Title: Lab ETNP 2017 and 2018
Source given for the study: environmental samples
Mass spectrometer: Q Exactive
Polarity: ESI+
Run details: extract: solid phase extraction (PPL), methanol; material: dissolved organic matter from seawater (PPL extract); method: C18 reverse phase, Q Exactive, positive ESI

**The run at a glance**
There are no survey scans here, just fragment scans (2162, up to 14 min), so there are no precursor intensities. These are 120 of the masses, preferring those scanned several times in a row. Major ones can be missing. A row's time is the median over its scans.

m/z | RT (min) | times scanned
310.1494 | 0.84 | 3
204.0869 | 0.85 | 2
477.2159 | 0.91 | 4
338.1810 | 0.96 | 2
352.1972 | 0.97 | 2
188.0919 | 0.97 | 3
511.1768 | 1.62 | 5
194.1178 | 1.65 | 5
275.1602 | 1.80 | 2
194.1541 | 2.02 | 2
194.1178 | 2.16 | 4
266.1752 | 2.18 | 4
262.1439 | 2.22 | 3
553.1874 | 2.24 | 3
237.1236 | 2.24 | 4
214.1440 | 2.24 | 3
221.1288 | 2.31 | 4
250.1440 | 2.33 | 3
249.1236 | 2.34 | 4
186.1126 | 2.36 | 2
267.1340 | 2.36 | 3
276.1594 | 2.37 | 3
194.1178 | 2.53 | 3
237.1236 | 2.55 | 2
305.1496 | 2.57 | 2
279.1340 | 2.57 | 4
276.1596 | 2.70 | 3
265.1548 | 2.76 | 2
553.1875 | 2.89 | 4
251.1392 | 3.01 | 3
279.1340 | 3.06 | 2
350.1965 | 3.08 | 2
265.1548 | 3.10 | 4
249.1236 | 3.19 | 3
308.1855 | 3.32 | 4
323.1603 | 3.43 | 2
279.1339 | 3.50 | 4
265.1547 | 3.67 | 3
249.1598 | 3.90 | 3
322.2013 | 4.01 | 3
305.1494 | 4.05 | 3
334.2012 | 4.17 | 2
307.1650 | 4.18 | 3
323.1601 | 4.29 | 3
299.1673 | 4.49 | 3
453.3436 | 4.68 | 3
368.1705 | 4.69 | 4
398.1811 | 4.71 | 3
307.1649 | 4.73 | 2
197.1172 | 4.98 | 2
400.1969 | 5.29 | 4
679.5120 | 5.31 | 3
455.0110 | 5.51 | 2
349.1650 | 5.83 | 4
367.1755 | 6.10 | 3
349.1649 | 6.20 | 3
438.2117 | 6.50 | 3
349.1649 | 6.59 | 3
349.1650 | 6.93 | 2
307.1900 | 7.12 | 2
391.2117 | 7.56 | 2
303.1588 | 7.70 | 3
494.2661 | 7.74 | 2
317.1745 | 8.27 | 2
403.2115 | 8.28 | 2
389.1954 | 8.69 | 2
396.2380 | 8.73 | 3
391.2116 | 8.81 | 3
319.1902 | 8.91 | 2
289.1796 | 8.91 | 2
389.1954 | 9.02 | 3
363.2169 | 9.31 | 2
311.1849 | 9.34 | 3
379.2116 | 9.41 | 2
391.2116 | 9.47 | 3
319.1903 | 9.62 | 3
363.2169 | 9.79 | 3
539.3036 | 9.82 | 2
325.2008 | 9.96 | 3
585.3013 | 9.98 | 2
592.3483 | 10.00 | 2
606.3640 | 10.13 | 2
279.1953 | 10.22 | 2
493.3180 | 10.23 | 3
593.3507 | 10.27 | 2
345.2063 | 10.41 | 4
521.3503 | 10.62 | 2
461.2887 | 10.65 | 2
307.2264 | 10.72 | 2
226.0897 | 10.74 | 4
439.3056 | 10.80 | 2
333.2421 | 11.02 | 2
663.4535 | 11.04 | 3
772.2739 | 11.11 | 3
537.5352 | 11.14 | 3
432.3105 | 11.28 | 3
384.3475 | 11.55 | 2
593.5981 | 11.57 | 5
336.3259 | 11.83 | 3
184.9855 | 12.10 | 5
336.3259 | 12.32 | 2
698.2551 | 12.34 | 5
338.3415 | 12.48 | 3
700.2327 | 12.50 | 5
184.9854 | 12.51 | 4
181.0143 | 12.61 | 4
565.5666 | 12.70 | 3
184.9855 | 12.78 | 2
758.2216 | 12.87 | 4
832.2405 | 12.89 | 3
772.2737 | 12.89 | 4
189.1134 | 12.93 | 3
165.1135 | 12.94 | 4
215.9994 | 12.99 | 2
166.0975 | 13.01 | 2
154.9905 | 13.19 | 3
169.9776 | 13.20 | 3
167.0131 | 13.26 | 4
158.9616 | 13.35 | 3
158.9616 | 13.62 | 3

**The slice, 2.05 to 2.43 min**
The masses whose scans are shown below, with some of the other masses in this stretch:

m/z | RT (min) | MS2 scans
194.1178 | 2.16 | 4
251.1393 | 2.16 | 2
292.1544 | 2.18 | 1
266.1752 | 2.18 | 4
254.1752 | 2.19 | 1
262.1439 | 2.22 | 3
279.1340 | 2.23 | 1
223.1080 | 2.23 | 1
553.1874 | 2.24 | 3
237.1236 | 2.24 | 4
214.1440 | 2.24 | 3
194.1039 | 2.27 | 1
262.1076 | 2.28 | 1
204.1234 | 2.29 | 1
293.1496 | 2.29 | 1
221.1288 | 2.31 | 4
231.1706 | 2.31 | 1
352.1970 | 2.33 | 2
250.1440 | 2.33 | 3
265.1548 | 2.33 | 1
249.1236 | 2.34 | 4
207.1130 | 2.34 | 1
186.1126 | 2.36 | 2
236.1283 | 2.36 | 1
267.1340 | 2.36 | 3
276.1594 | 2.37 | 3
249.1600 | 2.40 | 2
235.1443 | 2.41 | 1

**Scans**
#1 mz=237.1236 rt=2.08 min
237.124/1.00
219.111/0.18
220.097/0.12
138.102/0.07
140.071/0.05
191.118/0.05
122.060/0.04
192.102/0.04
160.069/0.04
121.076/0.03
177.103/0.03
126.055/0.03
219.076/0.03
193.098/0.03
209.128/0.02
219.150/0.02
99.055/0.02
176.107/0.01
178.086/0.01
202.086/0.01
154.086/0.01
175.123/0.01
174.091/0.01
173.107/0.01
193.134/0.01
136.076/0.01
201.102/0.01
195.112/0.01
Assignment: The ion is C12H17N2O3+. Confidence 0.99.
Annotated peaks:
  99.055 = C4H7N2O+
  121.076 = C7H9N2+
  122.060 = C7H8NO+
  126.055 = C6H8NO2+
  136.076 = C8H10NO+
  140.071 = C7H10NO2+ loss of C5H7NO
  154.086 = C8H12NO2+ loss of C4H5NO
  173.107 = C11H13N2+ loss of CH2O2 + H2O
  174.091 = C11H12NO+ loss of CH5NO2
  175.123 = C11H15N2+ loss of CH2O3
  176.107 = C11H14NO+ loss of CH3NO2
  177.103 = C10H13N2O+ loss of C2H4O2
  178.086 = C10H12NO2+ loss of C2H5NO
  191.118 = C11H15N2O+ loss of CH2O2
  192.102 = C11H14NO2+ loss of CH3NO
  193.098 = C10H13N2O2+ loss of C2H4O
  193.134 = C11H17N2O+ loss of CO2
  195.112 = C10H15N2O2+ loss of C2H2O
  201.102 = C12H13N2O+ loss of 2 H2O
  202.086 = C12H12NO2+ loss of H2O + NH3
  209.128 = C11H17N2O2+ loss of CO
  220.097 = C12H14NO3+ loss of NH3
  237.124 = C12H17N2O3+ precursor

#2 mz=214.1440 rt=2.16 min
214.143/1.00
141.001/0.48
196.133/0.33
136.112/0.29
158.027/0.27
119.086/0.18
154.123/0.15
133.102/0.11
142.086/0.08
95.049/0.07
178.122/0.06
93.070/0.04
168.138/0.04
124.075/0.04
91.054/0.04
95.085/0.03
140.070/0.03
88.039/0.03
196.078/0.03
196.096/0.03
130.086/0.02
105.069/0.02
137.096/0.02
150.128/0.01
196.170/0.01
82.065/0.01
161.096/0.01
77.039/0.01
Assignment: Ion C11H20NO3+, likely [M+H]+ of C11H19NO3; structure open. Confidence 0.85.
Annotated peaks:
  88.039 = C3H6NO2+
  91.054 = C7H7+
  93.070 = C7H9+
  95.049 = C6H7O+
  95.085 = C7H11+
  119.086 = C9H11+
  124.075 = C7H10NO+ loss of C4H10O2
  136.112 = C9H14N+ loss of C2H6O3
  140.070 = C7H10NO2+ loss of C4H10O
  142.086 = C7H12NO2+ loss of C4H8O
  154.123 = C9H16NO+ loss of C2H4O2
  168.138 = C10H18NO+ loss of CH2O2
  178.122 = C11H16NO+ loss of 2 H2O
  196.133 = C11H18NO2+ loss of H2O
  214.143 = C11H20NO3+ precursor

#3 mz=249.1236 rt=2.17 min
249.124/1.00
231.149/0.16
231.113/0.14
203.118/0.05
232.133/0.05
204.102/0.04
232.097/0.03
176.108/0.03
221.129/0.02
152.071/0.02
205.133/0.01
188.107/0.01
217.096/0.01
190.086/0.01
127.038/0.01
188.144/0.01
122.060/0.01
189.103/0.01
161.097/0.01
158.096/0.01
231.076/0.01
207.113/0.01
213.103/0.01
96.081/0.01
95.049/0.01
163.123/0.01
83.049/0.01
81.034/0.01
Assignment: Tentative composition C13H17N2O3+. Confidence 0.60.
Annotated peaks:
  95.049 = C6H7O+
  96.081 = C6H10N+
  122.060 = C7H8NO+
  127.038 = C6H7O3+
  152.071 = C8H10NO2+ loss of C5H7NO
  158.096 = C11H12N+ loss of C2H5NO3
  161.097 = C11H13O+ loss of C2H4N2O2
  176.108 = C11H14NO+ loss of C2H3NO2
  188.107 = C12H14NO+ loss of CH3NO2
  189.103 = C11H13N2O+ loss of C2H4O2
  190.086 = C11H12NO2+ loss of C2H5NO
  203.118 = C12H15N2O+ loss of CH2O2
  204.102 = C12H14NO2+ loss of CH3NO
  205.133 = C12H17N2O+ loss of CO2
  207.113 = C11H15N2O2+ loss of C2H2O
  213.103 = C13H13N2O+ loss of 2 H2O
  217.096 = C12H13N2O2+ loss of CH4O
  221.129 = C12H17N2O2+ loss of CO
  231.113 = C13H15N2O2+ loss of H2O
  232.097 = C13H14NO3+ loss of NH3
  249.124 = C13H17N2O3+ precursor

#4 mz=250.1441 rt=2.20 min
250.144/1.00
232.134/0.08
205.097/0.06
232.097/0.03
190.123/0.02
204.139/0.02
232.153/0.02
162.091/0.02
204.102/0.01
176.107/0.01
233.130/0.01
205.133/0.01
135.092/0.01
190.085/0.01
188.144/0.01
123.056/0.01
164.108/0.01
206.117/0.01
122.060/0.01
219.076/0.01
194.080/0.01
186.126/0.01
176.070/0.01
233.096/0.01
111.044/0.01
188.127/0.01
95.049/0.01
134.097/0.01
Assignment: Tentative composition C14H20NO3+. Confidence 0.67.
Annotated peaks:
  95.049 = C6H7O+
  111.044 = C6H7O2+
  122.060 = C7H8NO+
  134.097 = C9H12N+
  162.091 = C10H12NO+ loss of C4H8O2
  164.108 = C10H14NO+ loss of C4H6O2
  176.070 = C10H10NO2+ loss of C4H10O
  176.107 = C11H14NO+ loss of C3H6O2
  188.144 = C13H18N+ loss of CH2O3
  190.123 = C12H16NO+ loss of C2H4O2
  204.102 = C12H14NO2+ loss of C2H6O
  204.139 = C13H18NO+ loss of CH2O2
  206.117 = C12H16NO2+ loss of C2H4O
  232.134 = C14H18NO2+ loss of H2O
  250.144 = C14H20NO3+ precursor

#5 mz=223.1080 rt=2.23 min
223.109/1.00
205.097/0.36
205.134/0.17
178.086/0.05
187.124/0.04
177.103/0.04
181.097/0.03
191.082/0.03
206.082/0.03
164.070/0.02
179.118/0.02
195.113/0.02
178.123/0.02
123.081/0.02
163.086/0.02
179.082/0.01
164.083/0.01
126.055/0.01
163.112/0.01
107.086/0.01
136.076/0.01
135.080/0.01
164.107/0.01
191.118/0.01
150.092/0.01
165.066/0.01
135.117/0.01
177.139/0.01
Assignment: Ion C11H15N2O3+, likely [M+H]+ of C11H14N2O3; structure open. Confidence 0.74.
Annotated peaks:
  123.081 = C8H11O+
  163.086 = C9H11N2O+ loss of C2H4O2
  164.070 = C9H10NO2+ loss of C2H5NO
  178.086 = C10H12NO2+ loss of CH3NO
  179.118 = C10H15N2O+ loss of CO2
  181.097 = C9H13N2O2+ loss of C2H2O
  191.082 = C10H11N2O2+ loss of CH4O
  195.113 = C10H15N2O2+ loss of CO
  205.097 = C11H13N2O2+ loss of H2O
  206.082 = C11H12NO3+ loss of NH3
  223.109 = C11H15N2O3+ precursor

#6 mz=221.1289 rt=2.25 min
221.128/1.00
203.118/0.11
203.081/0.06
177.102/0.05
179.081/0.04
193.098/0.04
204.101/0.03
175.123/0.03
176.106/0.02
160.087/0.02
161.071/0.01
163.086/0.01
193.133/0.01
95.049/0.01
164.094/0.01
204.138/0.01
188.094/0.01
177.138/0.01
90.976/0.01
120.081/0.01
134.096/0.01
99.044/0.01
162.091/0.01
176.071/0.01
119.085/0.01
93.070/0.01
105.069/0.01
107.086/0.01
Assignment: The ion is C12H17N2O2+. Confidence 0.99.
Annotated peaks:
  93.070 = C7H9+
  95.049 = C6H7O+
  99.044 = C5H7O2+
  105.069 = C8H9+
  107.086 = C8H11+
  119.085 = C9H11+
  120.081 = C8H10N+
  134.096 = C9H12N+ loss of C3H5NO2
  161.071 = C9H9N2O+ loss of C3H8O
  162.091 = C10H12NO+ loss of C2H5NO
  163.086 = C9H11N2O+ loss of C3H6O
  175.123 = C11H15N2+ loss of CH2O2
  176.071 = C10H10NO2+ loss of C2H7N
  176.106 = C11H14NO+ loss of CH3NO
  177.102 = C10H13N2O+ loss of C2H4O
  177.138 = C11H17N2+ loss of CO2
  179.081 = C9H11N2O2+ loss of C3H6
  193.098 = C10H13N2O2+ loss of C2H4
  193.133 = C11H17N2O+ loss of CO
  203.118 = C12H15N2O+ loss of H2O
  204.101 = C12H14NO2+ loss of NH3
  221.128 = C12H17N2O2+ precursor

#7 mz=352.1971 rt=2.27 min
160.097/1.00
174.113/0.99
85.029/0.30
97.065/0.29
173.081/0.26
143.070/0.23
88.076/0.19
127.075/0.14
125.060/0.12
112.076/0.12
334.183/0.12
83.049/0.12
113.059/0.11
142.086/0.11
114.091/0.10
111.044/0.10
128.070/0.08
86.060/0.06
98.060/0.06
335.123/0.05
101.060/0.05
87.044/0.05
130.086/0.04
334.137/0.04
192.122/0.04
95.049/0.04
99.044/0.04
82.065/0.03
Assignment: Tentative composition C15H30NO8+. A better scan would help confirm this. Confidence 0.83.
Annotated peaks:
  83.049 = C5H7O+
  85.029 = C4H5O2+
  86.060 = C4H8NO+
  87.044 = C4H7O2+
  88.076 = C4H10NO+
  95.049 = C6H7O+
  97.065 = C6H9O+
  98.060 = C5H8NO+
  101.060 = C5H9O2+
  111.044 = C6H7O2+
  112.076 = C6H10NO+
  113.059 = C6H9O2+
  114.091 = C6H12NO+
  125.060 = C7H9O2+
  127.075 = C7H11O2+
  128.070 = C6H10NO2+
  130.086 = C6H12NO2+
  142.086 = C7H12NO2+
  143.070 = C7H11O3+
  160.097 = C7H14NO3+
  173.081 = C8H13O4+
  174.113 = C8H16NO3+
  192.122 = C8H18NO4+

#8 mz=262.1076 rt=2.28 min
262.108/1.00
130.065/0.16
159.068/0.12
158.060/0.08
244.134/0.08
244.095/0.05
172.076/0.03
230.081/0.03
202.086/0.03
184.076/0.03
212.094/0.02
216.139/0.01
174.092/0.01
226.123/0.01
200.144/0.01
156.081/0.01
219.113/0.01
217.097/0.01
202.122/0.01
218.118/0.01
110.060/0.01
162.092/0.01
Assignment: Tentative composition C14H16NO4+. Confidence 0.73.
Annotated peaks:
  110.060 = C6H8NO+
  130.065 = C9H8N+
  156.081 = C11H10N+
  158.060 = C10H8NO+
  159.068 = C10H9NO+•
  162.092 = C10H12NO+
  172.076 = C11H10NO+ loss of C3H6O3
  174.092 = C11H12NO+ loss of C3H4O3
  184.076 = C12H10NO+ loss of C2H6O3
  202.086 = C12H12NO2+ loss of C2H4O2
  218.118 = C13H16NO2+ loss of CO2
  230.081 = C13H12NO3+ loss of CH4O
  262.108 = C14H16NO4+ precursor

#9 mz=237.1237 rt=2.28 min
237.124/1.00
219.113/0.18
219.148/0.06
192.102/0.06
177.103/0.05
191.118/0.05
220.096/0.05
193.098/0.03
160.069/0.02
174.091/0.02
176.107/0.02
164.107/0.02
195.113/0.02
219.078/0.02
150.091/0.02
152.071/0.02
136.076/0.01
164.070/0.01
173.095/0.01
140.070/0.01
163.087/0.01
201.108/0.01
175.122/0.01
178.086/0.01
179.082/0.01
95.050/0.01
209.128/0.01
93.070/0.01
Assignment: The ion is C12H17N2O3+. Confidence 0.99.
Annotated peaks:
  93.070 = C7H9+
  95.050 = C6H7O+
  136.076 = C8H10NO+
  140.070 = C7H10NO2+ loss of C5H7NO
  150.091 = C9H12NO+ loss of C3H5NO2
  152.071 = C8H10NO2+ loss of C4H7NO
  163.087 = C9H11N2O+ loss of C3H6O2
  164.070 = C9H10NO2+ loss of C3H7NO
  164.107 = C10H14NO+ loss of C2H3NO2
  174.091 = C11H12NO+ loss of CH5NO2
  175.122 = C11H15N2+ loss of CH2O3
  176.107 = C11H14NO+ loss of CH3NO2
  177.103 = C10H13N2O+ loss of C2H4O2
  178.086 = C10H12NO2+ loss of C2H5NO
  179.082 = C9H11N2O2+ loss of C3H6O
  191.118 = C11H15N2O+ loss of CH2O2
  192.102 = C11H14NO2+ loss of CH3NO
  193.098 = C10H13N2O2+ loss of C2H4O
  195.113 = C10H15N2O2+ loss of C2H2O
  209.128 = C11H17N2O2+ loss of CO
  219.113 = C12H15N2O2+ loss of H2O
  220.096 = C12H14NO3+ loss of NH3
  237.124 = C12H17N2O3+ precursor

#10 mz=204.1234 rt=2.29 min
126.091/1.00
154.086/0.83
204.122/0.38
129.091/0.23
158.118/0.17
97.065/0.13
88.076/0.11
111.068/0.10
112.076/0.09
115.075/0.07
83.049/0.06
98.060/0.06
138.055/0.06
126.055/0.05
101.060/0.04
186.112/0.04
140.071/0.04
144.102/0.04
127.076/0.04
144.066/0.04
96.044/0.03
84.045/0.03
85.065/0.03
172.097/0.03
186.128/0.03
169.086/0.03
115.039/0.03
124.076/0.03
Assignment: The ion is C9H18NO4+. Confidence 1.00.
Annotated peaks:
  83.049 = C5H7O+
  88.076 = C4H10NO+
  97.065 = C6H9O+
  98.060 = C5H8NO+
  101.060 = C5H9O2+
  112.076 = C6H10NO+ loss of C3H8O3
  115.075 = C6H11O2+ loss of C3H7NO2
  126.055 = C6H8NO2+
  126.091 = C7H12NO+ loss of C2H6O3
  129.091 = C7H13O2+ loss of C2H5NO2
  138.055 = C7H8NO2+
  154.086 = C8H12NO2+
  158.118 = C8H16NO2+ loss of CH2O2
  186.112 = C9H16NO3+ loss of H2O
  204.122 = C9H18NO4+ precursor

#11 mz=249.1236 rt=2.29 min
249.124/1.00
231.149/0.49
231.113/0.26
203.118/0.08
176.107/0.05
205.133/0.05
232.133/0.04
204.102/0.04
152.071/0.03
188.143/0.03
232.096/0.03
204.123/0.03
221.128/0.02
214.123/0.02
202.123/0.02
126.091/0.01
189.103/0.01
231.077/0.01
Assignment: Tentative composition C13H17N2O3+.

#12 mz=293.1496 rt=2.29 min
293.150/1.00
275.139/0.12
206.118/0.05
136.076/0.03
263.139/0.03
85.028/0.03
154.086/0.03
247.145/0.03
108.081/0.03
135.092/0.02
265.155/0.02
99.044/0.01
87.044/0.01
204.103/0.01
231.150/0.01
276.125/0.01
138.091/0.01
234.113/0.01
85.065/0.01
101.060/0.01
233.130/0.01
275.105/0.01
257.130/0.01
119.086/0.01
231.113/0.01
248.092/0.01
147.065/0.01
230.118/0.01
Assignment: Ion C15H21N2O4+, likely [M+H]+ of C15H20N2O4; structure open. Confidence 0.72.
Annotated peaks:
  85.028 = C4H5O2+
  85.065 = C5H9O+
  87.044 = C4H7O2+
  99.044 = C5H7O2+
  101.060 = C5H9O2+
  108.081 = C7H10N+
  119.086 = C9H11+
  136.076 = C8H10NO+
  138.091 = C8H12NO+
  147.065 = C6H11O4+
  154.086 = C8H12NO2+
  204.103 = C12H14NO2+ loss of C3H7NO2
  206.118 = C12H16NO2+ loss of C3H5NO2
  230.118 = C14H16NO2+ loss of CH5NO2
  231.113 = C13H15N2O2+ loss of C2H6O2
  231.150 = C14H19N2O+ loss of CH2O3
  234.113 = C13H16NO3+ loss of C2H5NO
  247.145 = C14H19N2O2+ loss of CH2O2
  248.092 = C13H14NO4+ loss of C2H7N
  257.130 = C15H17N2O2+ loss of 2 H2O
  263.139 = C14H19N2O3+ loss of CH2O
  265.155 = C14H21N2O3+ loss of CO
  275.139 = C15H19N2O3+ loss of H2O
  293.150 = C15H21N2O4+ precursor
Structure candidates for C15H20N2O4 [M+H]+, most likely first:
  Epiderstatin, CC1CC(C)C(O)=NC1=CC(=O)CC1CC(=O)N=C(O)C1: 0.30
  CC1CC(C)C(O)=C(C(=N)CC2CC(=O)NC(=O)C2)C1=O: 0.04
  Bripiodionen, CC(C)C1OC(=C2C(=O)C(CC(N)=O)N=C2O)C=CC1C: 0.04
  CC1(C)CC(=N)C(C(=O)CC2CC(=O)NC(=O)C2)C(=O)C1: 0.04
  CC1(C)CC(=O)C(C(=N)CC2CC(=O)NC(=O)C2)=C(O)C1: 0.04
  none of these: 0.54

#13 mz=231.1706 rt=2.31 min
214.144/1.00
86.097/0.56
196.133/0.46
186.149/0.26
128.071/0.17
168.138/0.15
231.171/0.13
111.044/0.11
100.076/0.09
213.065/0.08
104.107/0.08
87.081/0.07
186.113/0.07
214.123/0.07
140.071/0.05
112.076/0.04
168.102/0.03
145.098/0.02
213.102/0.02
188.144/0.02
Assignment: Appears at about the same time as scan 2, and together they fit one molecule, C11H19NO3, as [M+H]+ there and [M+NH4]+ here. The ion is then C11H23N2O3+.
Annotated peaks:
  86.097 = C5H12N+
  87.081 = C5H11O+
  100.076 = C5H10NO+
  104.107 = C5H14NO+
  111.044 = C6H7O2+
  128.071 = C6H10NO2+
  168.138 = C10H18NO+ loss of CH5NO2
  186.113 = C9H16NO3+ loss of C2H7N
  186.149 = C10H20NO2+ loss of CH3NO
  196.133 = C11H18NO2+ loss of H2O + NH3
  214.144 = C11H20NO3+ loss of NH3
  231.171 = C11H23N2O3+ precursor

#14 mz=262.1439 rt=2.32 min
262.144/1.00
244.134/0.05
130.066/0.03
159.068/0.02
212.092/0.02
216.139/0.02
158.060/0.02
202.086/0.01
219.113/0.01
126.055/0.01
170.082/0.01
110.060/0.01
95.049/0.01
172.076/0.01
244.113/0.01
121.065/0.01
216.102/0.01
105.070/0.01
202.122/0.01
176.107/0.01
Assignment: The ion is C15H20NO3+. Confidence 0.99.
Annotated peaks:
  95.049 = C6H7O+
  105.070 = C8H9+
  110.060 = C6H8NO+
  121.065 = C8H9O+
  126.055 = C6H8NO2+
  130.066 = C9H8N+
  158.060 = C10H8NO+
  159.068 = C10H9NO+•
  170.082 = C8H12NO3+ loss of C7H8
  172.076 = C11H10NO+ loss of C4H10O2
  176.107 = C11H14NO+ loss of C4H6O2
  202.086 = C12H12NO2+ loss of C3H8O
  202.122 = C13H16NO+ loss of C2H4O2
  216.102 = C13H14NO2+ loss of C2H6O
  216.139 = C14H18NO+ loss of CH2O2
  244.134 = C15H18NO2+ loss of H2O
  262.144 = C15H20NO3+ precursor

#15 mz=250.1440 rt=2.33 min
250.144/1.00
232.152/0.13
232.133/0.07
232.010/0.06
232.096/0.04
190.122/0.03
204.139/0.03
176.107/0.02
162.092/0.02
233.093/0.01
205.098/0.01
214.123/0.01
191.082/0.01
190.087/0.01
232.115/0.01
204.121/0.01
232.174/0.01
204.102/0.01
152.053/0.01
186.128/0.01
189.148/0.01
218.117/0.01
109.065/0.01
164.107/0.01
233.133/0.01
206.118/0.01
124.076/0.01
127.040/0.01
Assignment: Tentative composition C14H20NO3+.

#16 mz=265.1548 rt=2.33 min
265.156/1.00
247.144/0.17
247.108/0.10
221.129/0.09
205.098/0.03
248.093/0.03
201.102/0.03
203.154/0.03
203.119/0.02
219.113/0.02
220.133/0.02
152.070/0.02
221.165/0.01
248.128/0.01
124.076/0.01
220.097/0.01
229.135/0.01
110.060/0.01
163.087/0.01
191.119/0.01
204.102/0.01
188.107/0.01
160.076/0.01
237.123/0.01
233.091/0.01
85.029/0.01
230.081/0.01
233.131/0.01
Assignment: The ion is C14H21N2O3+. Confidence 0.99.
Annotated peaks:
  85.029 = C4H5O2+
  110.060 = C6H8NO+
  124.076 = C7H10NO+
  152.070 = C8H10NO2+
  160.076 = C10H10NO+
  163.087 = C9H11N2O+
  188.107 = C12H14NO+ loss of C2H7NO2
  201.102 = C12H13N2O+
  203.119 = C12H15N2O+ loss of C2H6O2
  203.154 = C13H19N2+ loss of CH2O3
  204.102 = C12H14NO2+ loss of C2H7NO
  205.098 = C11H13N2O2+ loss of C3H8O
  219.113 = C12H15N2O2+ loss of C2H6O
  220.097 = C12H14NO3+ loss of C2H7N
  220.133 = C13H18NO2+ loss of CH3NO
  221.129 = C12H17N2O2+ loss of C2H4O
  221.165 = C13H21N2O+ loss of CO2
  237.123 = C12H17N2O3+ loss of C2H4
  247.144 = C14H19N2O2+ loss of H2O
  248.128 = C14H18NO3+ loss of NH3
  265.156 = C14H21N2O3+ precursor

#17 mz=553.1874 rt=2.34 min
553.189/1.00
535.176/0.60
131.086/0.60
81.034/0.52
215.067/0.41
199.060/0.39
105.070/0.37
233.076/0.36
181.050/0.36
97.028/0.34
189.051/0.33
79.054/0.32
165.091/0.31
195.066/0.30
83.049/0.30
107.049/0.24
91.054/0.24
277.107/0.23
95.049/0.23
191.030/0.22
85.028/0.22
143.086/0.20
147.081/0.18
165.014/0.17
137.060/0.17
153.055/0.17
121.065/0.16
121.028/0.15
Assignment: Formula only (level 4): C21H32N2O15, [M+H]+.
Annotated peaks:
  79.054 = C6H7+
  81.034 = C5H5O+
  83.049 = C5H7O+
  85.028 = C4H5O2+
  91.054 = C7H7+
  95.049 = C6H7O+
  97.028 = C5H5O2+
  105.070 = C8H9+
  107.049 = C7H7O+
  121.028 = C7H5O2+
  121.065 = C8H9O+
  131.086 = C10H11+
  137.060 = C8H9O2+
  143.086 = C11H11+
  147.081 = C10H11O+
  153.055 = C8H9O3+
  165.014 = C3H5N2O6+
  165.091 = C10H13O2+
  181.050 = C9H9O4+
  189.051 = C6H9N2O5+
  191.030 = C5H7N2O6+
  195.066 = C10H11O4+
  199.060 = C9H11O5+
  215.067 = C8H11N2O5+
  233.076 = C8H13N2O6+
  277.107 = C15H17O5+
  535.176 = C21H31N2O14+ loss of H2O
  553.189 = C21H33N2O15+ precursor

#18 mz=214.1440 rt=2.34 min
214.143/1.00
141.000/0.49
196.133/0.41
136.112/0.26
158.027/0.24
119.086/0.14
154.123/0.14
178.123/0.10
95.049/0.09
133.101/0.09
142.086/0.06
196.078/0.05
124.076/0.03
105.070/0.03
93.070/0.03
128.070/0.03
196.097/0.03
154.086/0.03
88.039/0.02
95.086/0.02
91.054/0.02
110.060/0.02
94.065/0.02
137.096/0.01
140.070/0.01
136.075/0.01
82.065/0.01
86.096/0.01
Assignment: Ion C11H20NO3+, likely [M+H]+ of C11H19NO3; structure open. Confidence 0.85.
Annotated peaks:
  93.070 = C7H9+
  95.049 = C6H7O+
  105.070 = C8H9+
  119.086 = C9H11+
  124.076 = C7H10NO+ loss of C4H10O2
  128.070 = C6H10NO2+ loss of C5H10O
  136.112 = C9H14N+ loss of C2H6O3
  142.086 = C7H12NO2+ loss of C4H8O
  154.086 = C8H12NO2+ loss of C3H8O
  154.123 = C9H16NO+ loss of C2H4O2
  178.123 = C11H16NO+ loss of 2 H2O
  196.133 = C11H18NO2+ loss of H2O
  214.143 = C11H20NO3+ precursor

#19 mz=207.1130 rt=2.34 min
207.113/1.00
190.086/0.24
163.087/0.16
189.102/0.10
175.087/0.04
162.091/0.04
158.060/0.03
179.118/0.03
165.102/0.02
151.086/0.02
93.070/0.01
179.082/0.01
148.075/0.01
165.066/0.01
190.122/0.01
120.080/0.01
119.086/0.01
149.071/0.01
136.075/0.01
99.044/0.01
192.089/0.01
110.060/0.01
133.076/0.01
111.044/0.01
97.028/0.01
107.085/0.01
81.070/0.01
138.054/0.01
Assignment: The ion is C11H15N2O2+. Confidence 0.99.
Annotated peaks:
  93.070 = C7H9+
  148.075 = C9H10NO+ loss of C2H5NO
  151.086 = C8H11N2O+ loss of C3H4O
  158.060 = C10H8NO+
  162.091 = C10H12NO+ loss of CH3NO
  163.087 = C9H11N2O+ loss of C2H4O
  165.102 = C9H13N2O+ loss of C2H2O
  175.087 = C10H11N2O+ loss of CH4O
  179.082 = C9H11N2O2+ loss of C2H4
  179.118 = C10H15N2O+ loss of CO
  189.102 = C11H13N2O+ loss of H2O
  190.086 = C11H12NO2+ loss of NH3
  207.113 = C11H15N2O2+ precursor

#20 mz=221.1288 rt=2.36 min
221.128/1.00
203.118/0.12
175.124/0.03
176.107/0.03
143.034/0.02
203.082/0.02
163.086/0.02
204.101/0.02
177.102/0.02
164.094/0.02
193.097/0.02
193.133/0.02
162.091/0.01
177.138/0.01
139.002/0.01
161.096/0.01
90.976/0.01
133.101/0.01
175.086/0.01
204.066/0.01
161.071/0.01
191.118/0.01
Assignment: The ion is C12H17N2O2+. Confidence 0.99.
Annotated peaks:
  161.071 = C9H9N2O+ loss of C3H8O
  161.096 = C11H13O+ loss of CH4N2O
  162.091 = C10H12NO+ loss of C2H5NO
  163.086 = C9H11N2O+ loss of C3H6O
  164.094 = C9H12N2O+•
  175.086 = C10H11N2O+ loss of C2H6O
  175.124 = C11H15N2+ loss of CH2O2
  176.107 = C11H14NO+ loss of CH3NO
  177.102 = C10H13N2O+ loss of C2H4O
  177.138 = C11H17N2+ loss of CO2
  191.118 = C11H15N2O+ loss of CH2O
  193.097 = C10H13N2O2+ loss of C2H4
  193.133 = C11H17N2O+ loss of CO
  203.118 = C12H15N2O+ loss of H2O
  204.101 = C12H14NO2+ loss of NH3
  221.128 = C12H17N2O2+ precursor

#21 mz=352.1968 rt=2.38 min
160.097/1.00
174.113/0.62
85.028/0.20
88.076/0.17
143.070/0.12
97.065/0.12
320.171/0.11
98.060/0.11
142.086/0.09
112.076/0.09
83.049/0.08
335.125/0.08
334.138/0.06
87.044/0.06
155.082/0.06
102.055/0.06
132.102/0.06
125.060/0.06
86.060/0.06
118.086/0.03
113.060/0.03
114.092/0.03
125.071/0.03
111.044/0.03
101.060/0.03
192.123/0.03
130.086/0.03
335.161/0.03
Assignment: Ion C15H30NO8+, likely [M+H]+ of C15H29NO8; structure open. Confidence 0.98. Class: Organooxygen compounds.
Annotated peaks:
  83.049 = C5H7O+
  85.028 = C4H5O2+
  86.060 = C4H8NO+
  87.044 = C4H7O2+
  88.076 = C4H10NO+
  97.065 = C6H9O+
  98.060 = C5H8NO+
  102.055 = C4H8NO2+
  112.076 = C6H10NO+
  125.060 = C7H9O2+
  132.102 = C6H14NO2+
  142.086 = C7H12NO2+
  143.070 = C7H11O3+
  160.097 = C7H14NO3+
  174.113 = C8H16NO3+
  320.171 = C14H26NO7+ loss of CH4O

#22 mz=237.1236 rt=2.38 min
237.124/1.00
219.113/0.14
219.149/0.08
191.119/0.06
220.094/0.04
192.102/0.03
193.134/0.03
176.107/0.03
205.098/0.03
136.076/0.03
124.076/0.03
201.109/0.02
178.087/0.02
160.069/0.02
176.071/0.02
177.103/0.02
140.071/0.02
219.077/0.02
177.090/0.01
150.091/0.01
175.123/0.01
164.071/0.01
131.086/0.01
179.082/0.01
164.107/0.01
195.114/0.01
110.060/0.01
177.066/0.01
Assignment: The ion is C12H17N2O3+. Confidence 0.99.
Annotated peaks:
  110.060 = C6H8NO+
  124.076 = C7H10NO+
  131.086 = C10H11+
  136.076 = C8H10NO+
  140.071 = C7H10NO2+ loss of C5H7NO
  150.091 = C9H12NO+ loss of C3H5NO2
  164.071 = C9H10NO2+ loss of C3H7NO
  164.107 = C10H14NO+ loss of C2H3NO2
  175.123 = C11H15N2+ loss of CH2O3
  176.071 = C10H10NO2+ loss of C2H7NO
  176.107 = C11H14NO+ loss of CH3NO2
  177.066 = C9H9N2O2+ loss of C3H8O
  177.090 = C11H13O2+ loss of CH4N2O
  177.103 = C10H13N2O+ loss of C2H4O2
  178.087 = C10H12NO2+ loss of C2H5NO
  179.082 = C9H11N2O2+ loss of C3H6O
  191.119 = C11H15N2O+ loss of CH2O2
  192.102 = C11H14NO2+ loss of CH3NO
  193.134 = C11H17N2O+ loss of CO2
  195.114 = C10H15N2O2+ loss of C2H2O
  205.098 = C11H13N2O2+ loss of CH4O
  219.113 = C12H15N2O2+ loss of H2O
  237.124 = C12H17N2O3+ precursor

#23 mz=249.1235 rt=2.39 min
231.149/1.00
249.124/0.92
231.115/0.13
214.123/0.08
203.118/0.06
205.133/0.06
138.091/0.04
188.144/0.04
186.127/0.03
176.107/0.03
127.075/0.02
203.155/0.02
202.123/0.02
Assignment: The ion is C13H17N2O3+.

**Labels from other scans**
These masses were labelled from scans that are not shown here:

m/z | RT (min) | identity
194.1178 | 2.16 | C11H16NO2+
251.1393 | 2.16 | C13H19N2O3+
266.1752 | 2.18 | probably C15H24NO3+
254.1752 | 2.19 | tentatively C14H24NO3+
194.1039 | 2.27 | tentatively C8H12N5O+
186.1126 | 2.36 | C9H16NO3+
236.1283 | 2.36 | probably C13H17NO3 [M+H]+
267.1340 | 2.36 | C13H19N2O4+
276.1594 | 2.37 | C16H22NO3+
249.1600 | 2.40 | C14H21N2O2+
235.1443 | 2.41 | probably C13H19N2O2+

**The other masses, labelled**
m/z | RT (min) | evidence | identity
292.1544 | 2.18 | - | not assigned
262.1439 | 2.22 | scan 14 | C15H20NO3+
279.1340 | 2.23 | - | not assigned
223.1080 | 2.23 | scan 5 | probably C11H14N2O3 [M+H]+
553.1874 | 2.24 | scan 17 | probably C21H32N2O15 [M+H]+
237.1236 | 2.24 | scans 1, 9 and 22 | C12H17N2O3+
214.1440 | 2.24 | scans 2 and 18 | probably C11H19NO3 [M+H]+
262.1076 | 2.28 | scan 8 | tentatively C14H16NO4+
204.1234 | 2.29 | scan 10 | C9H18NO4+
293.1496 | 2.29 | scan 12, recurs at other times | probably C15H20N2O4 [M+H]+ (perhaps background, or a peak's tail)
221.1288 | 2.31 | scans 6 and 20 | C12H17N2O2+
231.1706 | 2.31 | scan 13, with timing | probably [M+NH4]+ of the molecule that gives 214.1440 (C11H19NO3)
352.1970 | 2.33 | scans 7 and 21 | probably C15H29NO8 [M+H]+
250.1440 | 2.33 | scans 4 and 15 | tentatively C14H20NO3+
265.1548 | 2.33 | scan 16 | C14H21N2O3+
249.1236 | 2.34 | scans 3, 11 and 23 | tentatively C13H17N2O3+
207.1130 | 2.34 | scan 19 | C11H15N2O2+

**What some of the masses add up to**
- At 2.24 min, 2 masses probably come from one molecule, C11H19NO3: 214.1440 [M+H]+ and 231.1706 [M+NH4]+.